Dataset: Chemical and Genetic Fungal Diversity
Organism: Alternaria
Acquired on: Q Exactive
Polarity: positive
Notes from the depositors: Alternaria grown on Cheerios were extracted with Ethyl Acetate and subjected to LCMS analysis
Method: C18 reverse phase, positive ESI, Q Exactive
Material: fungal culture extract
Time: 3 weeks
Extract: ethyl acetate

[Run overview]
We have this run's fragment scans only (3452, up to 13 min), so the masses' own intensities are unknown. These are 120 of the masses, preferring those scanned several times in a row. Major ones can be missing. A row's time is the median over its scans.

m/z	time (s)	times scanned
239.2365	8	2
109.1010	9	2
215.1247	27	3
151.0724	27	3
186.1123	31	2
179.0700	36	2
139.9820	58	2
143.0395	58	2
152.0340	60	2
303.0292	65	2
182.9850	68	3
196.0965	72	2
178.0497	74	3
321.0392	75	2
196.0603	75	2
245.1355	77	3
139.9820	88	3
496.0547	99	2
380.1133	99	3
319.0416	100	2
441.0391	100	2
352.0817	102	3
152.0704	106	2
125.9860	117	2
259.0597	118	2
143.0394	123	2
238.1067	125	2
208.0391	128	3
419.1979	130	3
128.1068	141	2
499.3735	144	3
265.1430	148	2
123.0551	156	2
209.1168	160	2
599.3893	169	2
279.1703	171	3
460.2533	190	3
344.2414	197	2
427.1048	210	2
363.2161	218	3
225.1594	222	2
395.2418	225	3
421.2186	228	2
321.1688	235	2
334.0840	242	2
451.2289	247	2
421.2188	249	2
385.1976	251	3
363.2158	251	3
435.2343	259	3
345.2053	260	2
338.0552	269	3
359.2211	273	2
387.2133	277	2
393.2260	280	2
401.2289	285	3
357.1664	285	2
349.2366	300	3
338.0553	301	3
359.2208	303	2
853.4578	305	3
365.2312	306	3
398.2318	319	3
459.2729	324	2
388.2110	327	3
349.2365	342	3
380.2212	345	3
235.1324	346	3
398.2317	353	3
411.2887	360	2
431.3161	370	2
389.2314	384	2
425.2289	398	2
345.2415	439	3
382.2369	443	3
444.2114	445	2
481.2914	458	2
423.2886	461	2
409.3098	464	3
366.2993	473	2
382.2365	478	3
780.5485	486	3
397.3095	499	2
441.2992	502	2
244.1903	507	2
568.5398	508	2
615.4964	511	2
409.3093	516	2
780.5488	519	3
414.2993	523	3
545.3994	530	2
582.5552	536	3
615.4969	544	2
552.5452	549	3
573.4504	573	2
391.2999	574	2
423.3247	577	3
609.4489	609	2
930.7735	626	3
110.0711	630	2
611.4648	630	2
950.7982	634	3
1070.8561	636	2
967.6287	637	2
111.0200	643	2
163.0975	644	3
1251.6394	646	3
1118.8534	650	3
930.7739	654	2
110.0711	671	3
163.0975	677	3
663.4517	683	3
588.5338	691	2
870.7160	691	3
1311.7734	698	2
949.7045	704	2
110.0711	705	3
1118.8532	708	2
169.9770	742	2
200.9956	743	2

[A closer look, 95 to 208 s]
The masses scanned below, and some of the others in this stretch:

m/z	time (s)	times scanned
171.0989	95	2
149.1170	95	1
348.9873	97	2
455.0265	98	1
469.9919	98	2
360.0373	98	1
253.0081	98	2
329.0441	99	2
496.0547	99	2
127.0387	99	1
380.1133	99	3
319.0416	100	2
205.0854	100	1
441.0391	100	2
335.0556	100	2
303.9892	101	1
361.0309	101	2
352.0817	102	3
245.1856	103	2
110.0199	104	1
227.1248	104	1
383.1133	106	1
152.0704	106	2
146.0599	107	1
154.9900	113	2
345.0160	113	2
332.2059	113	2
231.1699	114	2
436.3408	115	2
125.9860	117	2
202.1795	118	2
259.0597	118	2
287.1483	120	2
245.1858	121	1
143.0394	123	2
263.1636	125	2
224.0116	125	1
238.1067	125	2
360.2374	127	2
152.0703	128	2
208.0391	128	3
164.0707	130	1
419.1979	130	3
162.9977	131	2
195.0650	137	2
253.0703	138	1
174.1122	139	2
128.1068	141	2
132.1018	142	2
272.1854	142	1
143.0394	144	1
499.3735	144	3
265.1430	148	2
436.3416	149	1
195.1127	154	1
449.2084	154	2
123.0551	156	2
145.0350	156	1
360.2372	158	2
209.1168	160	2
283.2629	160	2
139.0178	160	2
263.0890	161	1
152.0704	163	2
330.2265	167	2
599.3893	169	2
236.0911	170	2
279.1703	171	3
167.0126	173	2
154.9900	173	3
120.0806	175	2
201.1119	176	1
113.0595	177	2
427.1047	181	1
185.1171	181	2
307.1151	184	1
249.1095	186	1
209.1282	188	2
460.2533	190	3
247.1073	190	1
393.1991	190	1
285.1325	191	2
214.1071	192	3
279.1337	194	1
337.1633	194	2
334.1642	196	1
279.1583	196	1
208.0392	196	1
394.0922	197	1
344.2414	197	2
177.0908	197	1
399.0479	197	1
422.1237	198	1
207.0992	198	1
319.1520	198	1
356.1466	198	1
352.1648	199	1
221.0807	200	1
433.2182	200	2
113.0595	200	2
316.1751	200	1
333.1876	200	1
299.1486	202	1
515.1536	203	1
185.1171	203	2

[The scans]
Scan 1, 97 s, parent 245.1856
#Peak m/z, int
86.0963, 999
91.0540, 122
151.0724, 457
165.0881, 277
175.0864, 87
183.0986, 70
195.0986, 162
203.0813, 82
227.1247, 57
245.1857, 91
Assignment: Likely formula C12H24N2O3 ([M+H]+, ion C12H25N2O3+). Class: Carboxylic acids and derivatives.
Candidates for C12H24N2O3 [M+H]+, with the chance of each:
- 9% Isoleucylisoleucine, CCC(C)C(N)C(=O)NC(C(=O)O)C(C)CC
- 8% H-Leu-Ile-OH, CCC(C)C(NC(=O)C(N)CC(C)C)C(=O)O
- 7% Leucylleucine, CC(C)CC(N)C(=O)NC(CC(C)C)C(=O)O
- 5% H-Ile-Leu-OH, CCC(C)C(N)C(=O)NC(CC(C)C)C(=O)O
- 71% none of these

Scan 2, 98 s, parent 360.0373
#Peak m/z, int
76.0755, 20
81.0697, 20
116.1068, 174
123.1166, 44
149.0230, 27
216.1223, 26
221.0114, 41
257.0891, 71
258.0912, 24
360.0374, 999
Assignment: Tentative formulas, best first: C12H17ClNNaO6P+ 0.09. Fragments with one fitting formula: 123.1166 C9H15+, 116.1068 C6H14NO+, 81.0697 C6H9+, 76.0755 C3H10NO+.

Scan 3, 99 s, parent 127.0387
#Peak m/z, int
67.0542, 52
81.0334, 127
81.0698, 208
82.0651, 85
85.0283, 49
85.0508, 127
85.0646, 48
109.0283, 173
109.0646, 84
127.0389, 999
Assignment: Mass differences fit H2O to 109.0283, C2H2O to 85.0283, CH2O2 to 81.0334. Fragments with one fitting formula: 109.0283 C6H5O2+, 85.0283 C4H5O2+, 81.0334 C5H5O+, 67.0542 C5H7+.

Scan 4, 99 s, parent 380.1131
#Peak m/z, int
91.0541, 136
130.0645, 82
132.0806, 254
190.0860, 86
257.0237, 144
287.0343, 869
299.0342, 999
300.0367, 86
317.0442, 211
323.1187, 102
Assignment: Tentative formulas, best first: C16H23NNaO6S+ 0.12. Fragments with one fitting formula: 132.0806 C9H10N+, 130.0645 C9H8N+, 91.0541 C7H7+.

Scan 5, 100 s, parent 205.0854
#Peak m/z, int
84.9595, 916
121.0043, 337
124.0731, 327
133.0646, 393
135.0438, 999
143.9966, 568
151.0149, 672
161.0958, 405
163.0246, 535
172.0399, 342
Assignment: Mass differences fit CO2 to 161.0958.

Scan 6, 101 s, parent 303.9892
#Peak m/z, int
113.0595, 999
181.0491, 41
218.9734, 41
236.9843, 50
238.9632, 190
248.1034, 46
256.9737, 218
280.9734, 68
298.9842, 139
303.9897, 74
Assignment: Ion formula probably C13H9Cl2NNaO2+. Another ion of the same compound would help confirm this.

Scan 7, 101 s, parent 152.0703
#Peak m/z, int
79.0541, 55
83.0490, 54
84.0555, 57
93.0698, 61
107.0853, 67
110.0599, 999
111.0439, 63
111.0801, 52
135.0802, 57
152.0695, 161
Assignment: [M+H]+ of C8H9NO2; best candidate, uncertain: Acetaminophen, CC(=O)Nc1ccc(O)cc1.
Candidates for C8H9NO2 [M+H]+, with the chance of each:
- 51% Acetaminophen, CC(=O)Nc1ccc(O)cc1
- 13% 3-Acetamidophenol, CC(=O)Nc1cccc(O)c1
- 3% N-(6-oxocyclohexa-1,4-dien-1-yl)acetamide, CC(=O)NC1=CCC=CC1=O
- 33% none of these

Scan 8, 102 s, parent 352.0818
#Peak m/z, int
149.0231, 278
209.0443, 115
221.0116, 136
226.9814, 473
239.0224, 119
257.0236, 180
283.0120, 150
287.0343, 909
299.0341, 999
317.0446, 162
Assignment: Tentatively CC(=O)Nc1ccc(C(O)C(CO)NC(=O)C(Cl)Cl)cc1 or a related isomer (C13H16Cl2N2O4, [M+NH4]+).
Candidates for C13H16Cl2N2O4 [M+NH4]+, with the chance of each:
- 38% CC(=O)Nc1ccc(C(O)C(CO)NC(=O)C(Cl)Cl)cc1
- 62% none of these

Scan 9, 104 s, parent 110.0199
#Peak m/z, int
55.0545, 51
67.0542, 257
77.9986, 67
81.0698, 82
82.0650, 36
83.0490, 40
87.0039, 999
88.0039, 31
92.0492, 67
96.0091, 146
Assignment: Unknown.

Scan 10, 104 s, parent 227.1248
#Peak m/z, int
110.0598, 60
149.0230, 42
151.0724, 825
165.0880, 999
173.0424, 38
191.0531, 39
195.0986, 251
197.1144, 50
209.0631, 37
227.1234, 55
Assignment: Mass differences fit CH4O to 195.0986.

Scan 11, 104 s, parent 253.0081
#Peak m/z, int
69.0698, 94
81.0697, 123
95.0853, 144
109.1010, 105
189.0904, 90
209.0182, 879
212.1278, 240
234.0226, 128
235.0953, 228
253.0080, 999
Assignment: Ion formula probably C5H11NaO8P+. This spectrum alone may not be enough to confirm it.

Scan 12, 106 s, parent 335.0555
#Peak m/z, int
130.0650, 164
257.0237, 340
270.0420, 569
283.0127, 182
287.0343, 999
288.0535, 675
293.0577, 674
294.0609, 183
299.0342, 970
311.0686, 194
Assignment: Elutes with scan 8, and the two masses fit one molecule, C13H16Cl2N2O4, as [M+NH4]+ there and [M+H]+ here. The ion is then C13H17Cl2N2O4+.
Candidates for C13H16Cl2N2O4 [M+H]+, with the chance of each:
- 50% CC(=O)Nc1ccc(C(O)C(CO)NC(=O)C(Cl)Cl)cc1
- 50% none of these

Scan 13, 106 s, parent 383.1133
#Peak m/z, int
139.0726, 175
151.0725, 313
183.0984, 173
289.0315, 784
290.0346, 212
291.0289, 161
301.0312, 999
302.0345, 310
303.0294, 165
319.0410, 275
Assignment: Unassigned.

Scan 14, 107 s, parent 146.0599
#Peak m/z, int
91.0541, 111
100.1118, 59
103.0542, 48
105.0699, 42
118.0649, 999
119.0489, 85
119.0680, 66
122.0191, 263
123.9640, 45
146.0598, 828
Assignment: Ion formula probably C9H8NO+.

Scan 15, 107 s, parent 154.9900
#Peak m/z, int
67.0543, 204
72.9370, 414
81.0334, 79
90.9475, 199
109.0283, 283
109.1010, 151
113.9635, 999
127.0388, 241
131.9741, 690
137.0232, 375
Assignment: Probably not a sample metabolite as such: iron adduct ion, FeC4H7N2O+.

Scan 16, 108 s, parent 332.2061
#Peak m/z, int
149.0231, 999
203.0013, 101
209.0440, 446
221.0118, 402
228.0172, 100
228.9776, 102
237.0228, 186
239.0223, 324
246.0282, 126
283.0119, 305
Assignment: Ion formula probably C16H30NO6+. A better scan would help confirm this. Much of the strong signal is not assigned to this ion.

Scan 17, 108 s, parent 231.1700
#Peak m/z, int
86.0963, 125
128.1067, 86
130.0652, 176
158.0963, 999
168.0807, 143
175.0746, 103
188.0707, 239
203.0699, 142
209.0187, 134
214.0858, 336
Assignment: Ion formula probably C11H23N2O3+. A better scan would help confirm this. Much of the strong signal is not assigned to this ion.

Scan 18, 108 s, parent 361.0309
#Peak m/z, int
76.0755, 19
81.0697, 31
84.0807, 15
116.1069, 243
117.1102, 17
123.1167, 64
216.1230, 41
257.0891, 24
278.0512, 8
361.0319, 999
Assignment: Fragments with one fitting formula: 123.1167 C9H15+, 116.1069 C6H14NO+, 84.0807 C5H10N+, 81.0697 C6H9+, 76.0755 C3H10NO+.

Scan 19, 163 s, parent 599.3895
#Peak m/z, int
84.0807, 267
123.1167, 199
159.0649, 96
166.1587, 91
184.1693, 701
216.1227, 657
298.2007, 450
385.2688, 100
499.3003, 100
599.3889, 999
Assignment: Ion formula probably C31H55N2O9+.

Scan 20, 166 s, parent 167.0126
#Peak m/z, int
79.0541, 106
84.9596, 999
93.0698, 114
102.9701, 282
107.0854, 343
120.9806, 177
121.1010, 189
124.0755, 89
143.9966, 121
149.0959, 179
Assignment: Probably not a sample metabolite as such: calcium adduct ion, CaC5H7N2O2+. A better scan would help confirm this.

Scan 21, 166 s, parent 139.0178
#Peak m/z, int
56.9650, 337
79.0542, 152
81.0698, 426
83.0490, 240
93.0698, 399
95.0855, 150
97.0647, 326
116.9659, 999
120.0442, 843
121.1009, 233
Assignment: Unassigned.

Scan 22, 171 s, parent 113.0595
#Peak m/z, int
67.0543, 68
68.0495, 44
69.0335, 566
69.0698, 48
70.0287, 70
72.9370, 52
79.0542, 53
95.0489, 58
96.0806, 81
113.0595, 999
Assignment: [M+H-H2O]+ of C6H10O3; best candidate, uncertain: (Hydroxyethyl)methacrylate, C=C(C)C(=O)OCCO.
Candidates for C6H10O3 [M+H-H2O]+, with the chance of each:
- 66% (Hydroxyethyl)methacrylate, C=C(C)C(=O)OCCO
- 34% none of these

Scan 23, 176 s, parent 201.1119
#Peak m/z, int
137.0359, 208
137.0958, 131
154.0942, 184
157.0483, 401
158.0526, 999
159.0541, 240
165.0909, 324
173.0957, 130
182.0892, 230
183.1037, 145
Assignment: Likely formula C10H16O4 ([M+H]+, ion C10H17O4+).

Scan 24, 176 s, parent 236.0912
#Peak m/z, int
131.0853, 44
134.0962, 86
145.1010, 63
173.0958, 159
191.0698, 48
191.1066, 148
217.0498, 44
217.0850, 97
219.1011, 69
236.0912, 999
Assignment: The ion is C12H14NO4+. A better scan would help confirm this.

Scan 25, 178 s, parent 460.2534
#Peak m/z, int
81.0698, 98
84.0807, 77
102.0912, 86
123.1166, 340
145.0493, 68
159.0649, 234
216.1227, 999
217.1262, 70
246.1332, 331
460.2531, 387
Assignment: Ion formula probably C22H38NO9+.

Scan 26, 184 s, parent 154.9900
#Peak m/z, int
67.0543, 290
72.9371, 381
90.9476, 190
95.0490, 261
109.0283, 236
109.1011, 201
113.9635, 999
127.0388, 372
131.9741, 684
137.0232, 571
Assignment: Probably not a sample metabolite as such: iron adduct ion, FeC4H7N2O+.

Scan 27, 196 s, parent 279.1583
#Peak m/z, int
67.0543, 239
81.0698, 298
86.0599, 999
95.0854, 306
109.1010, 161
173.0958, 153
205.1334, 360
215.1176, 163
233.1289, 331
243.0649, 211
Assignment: The ion is C16H23O4+. Much of the strong signal is not assigned to this ion.

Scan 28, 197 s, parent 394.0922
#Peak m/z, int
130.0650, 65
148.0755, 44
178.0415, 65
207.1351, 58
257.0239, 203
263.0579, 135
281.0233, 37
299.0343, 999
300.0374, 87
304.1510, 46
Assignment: Likely formula C15H18Cl2N2O5 ([M+NH4]+, ion C15H22Cl2N3O5+).
Candidates for C15H18Cl2N2O5 [M+NH4]+, with the chance of each:
- 20% CC(=O)Nc1ccc(C(O)C(COC(C)=O)NC(=O)C(Cl)Cl)cc1 (in silico)
- 80% none of these

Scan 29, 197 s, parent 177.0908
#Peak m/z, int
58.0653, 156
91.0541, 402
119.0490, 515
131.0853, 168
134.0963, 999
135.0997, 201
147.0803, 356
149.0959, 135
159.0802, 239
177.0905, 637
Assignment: The ion is C11H13O2+.

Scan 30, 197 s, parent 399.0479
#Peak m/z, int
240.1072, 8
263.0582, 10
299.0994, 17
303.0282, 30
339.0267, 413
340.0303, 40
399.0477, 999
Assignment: Elutes with scan 28, and the two masses fit one molecule, C15H18Cl2N2O5, as [M+NH4]+ there and [M+Na]+ here. That would make the ion C15H18Cl2N2NaO5+.

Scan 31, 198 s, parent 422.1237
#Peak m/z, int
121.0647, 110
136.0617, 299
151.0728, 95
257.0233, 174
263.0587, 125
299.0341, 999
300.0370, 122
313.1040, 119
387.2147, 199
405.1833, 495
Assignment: Fragments with one fitting formula: 136.0617 C5H6N5+, 121.0647 C8H9O+. Possible markers: 136.0617 (protonated adenine).

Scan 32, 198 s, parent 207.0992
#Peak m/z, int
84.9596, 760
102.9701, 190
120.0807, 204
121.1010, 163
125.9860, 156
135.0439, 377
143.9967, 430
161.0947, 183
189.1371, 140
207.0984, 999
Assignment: Mass differences fit CH2O2 to 161.0947.

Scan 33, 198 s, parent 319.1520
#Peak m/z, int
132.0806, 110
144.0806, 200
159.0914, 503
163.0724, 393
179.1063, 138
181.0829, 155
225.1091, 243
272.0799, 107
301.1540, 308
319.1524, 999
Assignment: Fragments with one fitting formula: 159.0914 C10H11N2+, 144.0806 C10H10N+, 132.0806 C9H10N+. Possible markers: 159.0914 (tryptophan immonium).

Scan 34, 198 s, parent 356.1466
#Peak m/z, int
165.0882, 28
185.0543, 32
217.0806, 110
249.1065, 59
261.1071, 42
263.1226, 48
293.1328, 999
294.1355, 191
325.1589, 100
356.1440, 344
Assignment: Ion formula probably C18H23NNaO5+. Another ion of the same compound would help confirm this. Much of the strong signal is not assigned to this ion.

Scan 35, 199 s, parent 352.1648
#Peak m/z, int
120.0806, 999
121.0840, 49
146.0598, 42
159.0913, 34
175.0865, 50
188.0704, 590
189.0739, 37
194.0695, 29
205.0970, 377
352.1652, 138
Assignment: Level 2: H-phe-trp-oh | C20H21N3O3 | [M+H]+ | NC(Cc1ccccc1)C(=O)NC(Cc1c[nH]c2ccccc12)C(=O)O

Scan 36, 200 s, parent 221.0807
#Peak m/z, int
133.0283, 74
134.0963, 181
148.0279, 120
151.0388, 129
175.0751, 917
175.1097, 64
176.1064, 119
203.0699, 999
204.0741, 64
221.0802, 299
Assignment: Likely formula C12H12O4 ([M+H]+, ion C12H13O4+).

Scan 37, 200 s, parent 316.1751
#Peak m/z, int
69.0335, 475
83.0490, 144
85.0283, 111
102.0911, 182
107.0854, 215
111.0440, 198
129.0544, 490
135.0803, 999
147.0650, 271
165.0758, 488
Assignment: The ion is C15H26NO6+.

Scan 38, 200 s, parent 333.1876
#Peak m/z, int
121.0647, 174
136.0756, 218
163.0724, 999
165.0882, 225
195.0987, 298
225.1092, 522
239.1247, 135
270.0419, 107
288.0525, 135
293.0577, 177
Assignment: Likely formula C12H24N6O5 ([M+H]+, ion C12H25N6O5+).
Candidates for C12H24N6O5 [M+H]+, with the chance of each:
- 47% COCN(COC)c1nc(NCO)nc(N(COC)COC)n1
- 30% COCNc1nc(N(CO)COC)nc(N(COC)COC)n1
- 23% none of these

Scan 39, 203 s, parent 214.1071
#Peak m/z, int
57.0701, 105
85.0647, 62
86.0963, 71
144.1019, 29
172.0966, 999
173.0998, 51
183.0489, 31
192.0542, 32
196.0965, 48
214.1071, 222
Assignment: The ion is C10H16NO4+.

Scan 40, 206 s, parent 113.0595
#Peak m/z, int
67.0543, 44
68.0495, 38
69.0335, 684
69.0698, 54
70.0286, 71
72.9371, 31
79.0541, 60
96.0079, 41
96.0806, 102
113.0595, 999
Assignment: The ion is C6H9O2+. Possibly formed in the source.

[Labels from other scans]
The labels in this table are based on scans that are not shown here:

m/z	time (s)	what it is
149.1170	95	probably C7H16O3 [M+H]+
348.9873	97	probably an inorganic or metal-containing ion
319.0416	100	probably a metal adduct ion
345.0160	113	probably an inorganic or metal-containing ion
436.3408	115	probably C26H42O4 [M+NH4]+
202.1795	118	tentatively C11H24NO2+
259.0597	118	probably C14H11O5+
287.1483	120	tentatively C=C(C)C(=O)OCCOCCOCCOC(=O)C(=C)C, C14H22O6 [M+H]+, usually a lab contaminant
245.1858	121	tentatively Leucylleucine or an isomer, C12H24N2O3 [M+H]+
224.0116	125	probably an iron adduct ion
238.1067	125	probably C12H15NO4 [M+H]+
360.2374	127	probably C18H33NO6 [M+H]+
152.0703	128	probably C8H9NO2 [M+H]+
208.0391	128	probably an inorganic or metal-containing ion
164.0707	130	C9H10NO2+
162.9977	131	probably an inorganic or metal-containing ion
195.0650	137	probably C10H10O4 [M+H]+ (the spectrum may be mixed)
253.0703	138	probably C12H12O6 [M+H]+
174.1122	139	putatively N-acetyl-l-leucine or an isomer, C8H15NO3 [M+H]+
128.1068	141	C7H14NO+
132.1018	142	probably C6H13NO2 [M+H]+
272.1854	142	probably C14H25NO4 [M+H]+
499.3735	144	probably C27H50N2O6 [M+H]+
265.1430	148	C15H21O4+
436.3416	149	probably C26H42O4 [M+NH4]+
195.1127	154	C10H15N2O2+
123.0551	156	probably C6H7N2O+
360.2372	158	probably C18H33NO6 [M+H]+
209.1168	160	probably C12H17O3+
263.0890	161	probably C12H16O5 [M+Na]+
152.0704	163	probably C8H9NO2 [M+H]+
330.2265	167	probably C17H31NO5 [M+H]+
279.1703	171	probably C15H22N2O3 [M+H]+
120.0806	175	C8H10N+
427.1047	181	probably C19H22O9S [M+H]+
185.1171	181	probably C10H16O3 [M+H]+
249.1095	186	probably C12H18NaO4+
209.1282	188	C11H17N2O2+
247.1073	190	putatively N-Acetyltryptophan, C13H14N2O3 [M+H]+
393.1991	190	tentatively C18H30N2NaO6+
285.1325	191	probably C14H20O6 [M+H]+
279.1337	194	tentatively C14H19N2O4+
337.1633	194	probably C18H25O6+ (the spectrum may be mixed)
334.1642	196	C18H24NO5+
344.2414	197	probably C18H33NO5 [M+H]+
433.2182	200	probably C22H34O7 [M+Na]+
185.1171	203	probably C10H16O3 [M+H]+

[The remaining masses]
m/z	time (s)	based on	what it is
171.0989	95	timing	probably [M+Na]+ of the molecule that gives 149.1170 (C7H16O3)
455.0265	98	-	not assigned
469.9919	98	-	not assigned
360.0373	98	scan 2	not assigned
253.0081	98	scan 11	tentatively C5H11NaO8P+
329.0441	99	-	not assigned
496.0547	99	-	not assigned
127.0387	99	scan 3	not assigned
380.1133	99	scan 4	not assigned
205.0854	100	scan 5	not assigned
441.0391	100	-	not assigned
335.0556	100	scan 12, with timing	probably [M+H]+ of the molecule that gives 352.0817 (tentatively CC(=O)Nc1ccc(C(O)C(CO)NC(=O)C(Cl)Cl)cc1 or an isomer)
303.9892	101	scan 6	tentatively C13H9Cl2NNaO2+
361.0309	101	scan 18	not assigned
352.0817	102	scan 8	tentatively CC(=O)Nc1ccc(C(O)C(CO)NC(=O)C(Cl)Cl)cc1 or an isomer, C13H16Cl2N2O4 [M+NH4]+
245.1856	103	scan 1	probably C12H24N2O3 [M+H]+
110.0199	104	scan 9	not assigned
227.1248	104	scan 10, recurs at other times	not assigned (perhaps background, or a peak's tail)
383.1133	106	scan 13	not assigned
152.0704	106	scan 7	tentatively Acetaminophen, C8H9NO2 [M+H]+
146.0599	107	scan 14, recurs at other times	tentatively C9H8NO+ (perhaps background, or a peak's tail)
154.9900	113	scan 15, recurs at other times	probably an iron adduct ion (perhaps background, or a peak's tail)
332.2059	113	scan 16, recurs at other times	tentatively C16H30NO6+ (the spectrum may be mixed) (perhaps background, or a peak's tail)
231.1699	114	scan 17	tentatively C11H23N2O3+ (the spectrum may be mixed)
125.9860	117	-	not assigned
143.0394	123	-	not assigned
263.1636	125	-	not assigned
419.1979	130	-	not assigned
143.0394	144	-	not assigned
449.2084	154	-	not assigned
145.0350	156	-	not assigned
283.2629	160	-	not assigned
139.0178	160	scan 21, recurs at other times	not assigned (perhaps background, or a peak's tail)
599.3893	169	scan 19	tentatively C31H55N2O9+
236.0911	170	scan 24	probably C12H14NO4+
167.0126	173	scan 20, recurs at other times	probably a calcium adduct ion (perhaps background, or a peak's tail)
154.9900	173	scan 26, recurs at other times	probably an iron adduct ion (perhaps background, or a peak's tail)
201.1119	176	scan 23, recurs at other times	probably C10H16O4 [M+H]+ (perhaps background, or a peak's tail)
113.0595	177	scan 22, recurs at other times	tentatively (Hydroxyethyl)methacrylate, C6H10O3 [M+H-H2O]+, usually a lab contaminant (perhaps background, or a peak's tail)
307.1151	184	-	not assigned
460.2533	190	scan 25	tentatively C22H38NO9+
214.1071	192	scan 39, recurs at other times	C10H16NO4+ (perhaps background, or a peak's tail)
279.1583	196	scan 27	probably C16H23O4+ (the spectrum may be mixed)
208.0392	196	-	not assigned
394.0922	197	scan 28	probably C15H18Cl2N2O5 [M+NH4]+
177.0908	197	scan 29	C11H13O2+
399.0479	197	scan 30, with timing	probably [M+Na]+ of the molecule that gives 394.0922 (C15H18Cl2N2O5)
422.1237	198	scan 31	not assigned
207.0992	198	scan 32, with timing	probably [M+Na]+ of the molecule that gives 185.1171 (C10H16O3)
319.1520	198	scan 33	not assigned
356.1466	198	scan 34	tentatively C18H23NNaO5+ (the spectrum may be mixed)
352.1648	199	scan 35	putatively H-phe-trp-oh, C20H21N3O3 [M+H]+
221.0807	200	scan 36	probably C12H12O4 [M+H]+
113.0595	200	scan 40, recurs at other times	C6H9O2+ (perhaps background, or a peak's tail)
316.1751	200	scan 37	C15H26NO6+
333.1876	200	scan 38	probably C12H24N6O5 [M+H]+
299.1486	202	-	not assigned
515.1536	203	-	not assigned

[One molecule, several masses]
- At 95 s, 2 masses probably come from one molecule, C7H16O3: 149.1170 [M+H]+ and 171.0989 [M+Na]+.
- At 102 s, 2 masses probably come from one molecule, tentatively CC(=O)Nc1ccc(C(O)C(CO)NC(=O)C(Cl)Cl)cc1 or an isomer (C13H16Cl2N2O4): 352.0817 [M+NH4]+ and 335.0556 [M+H]+.
- At 197 s, 2 masses probably come from one molecule, C15H18Cl2N2O5: 394.0922 [M+NH4]+ and 399.0479 [M+Na]+.
- At 203 s, 2 masses probably come from one molecule, C10H16O3: 185.1171 [M+H]+ and 207.0992 [M+Na]+.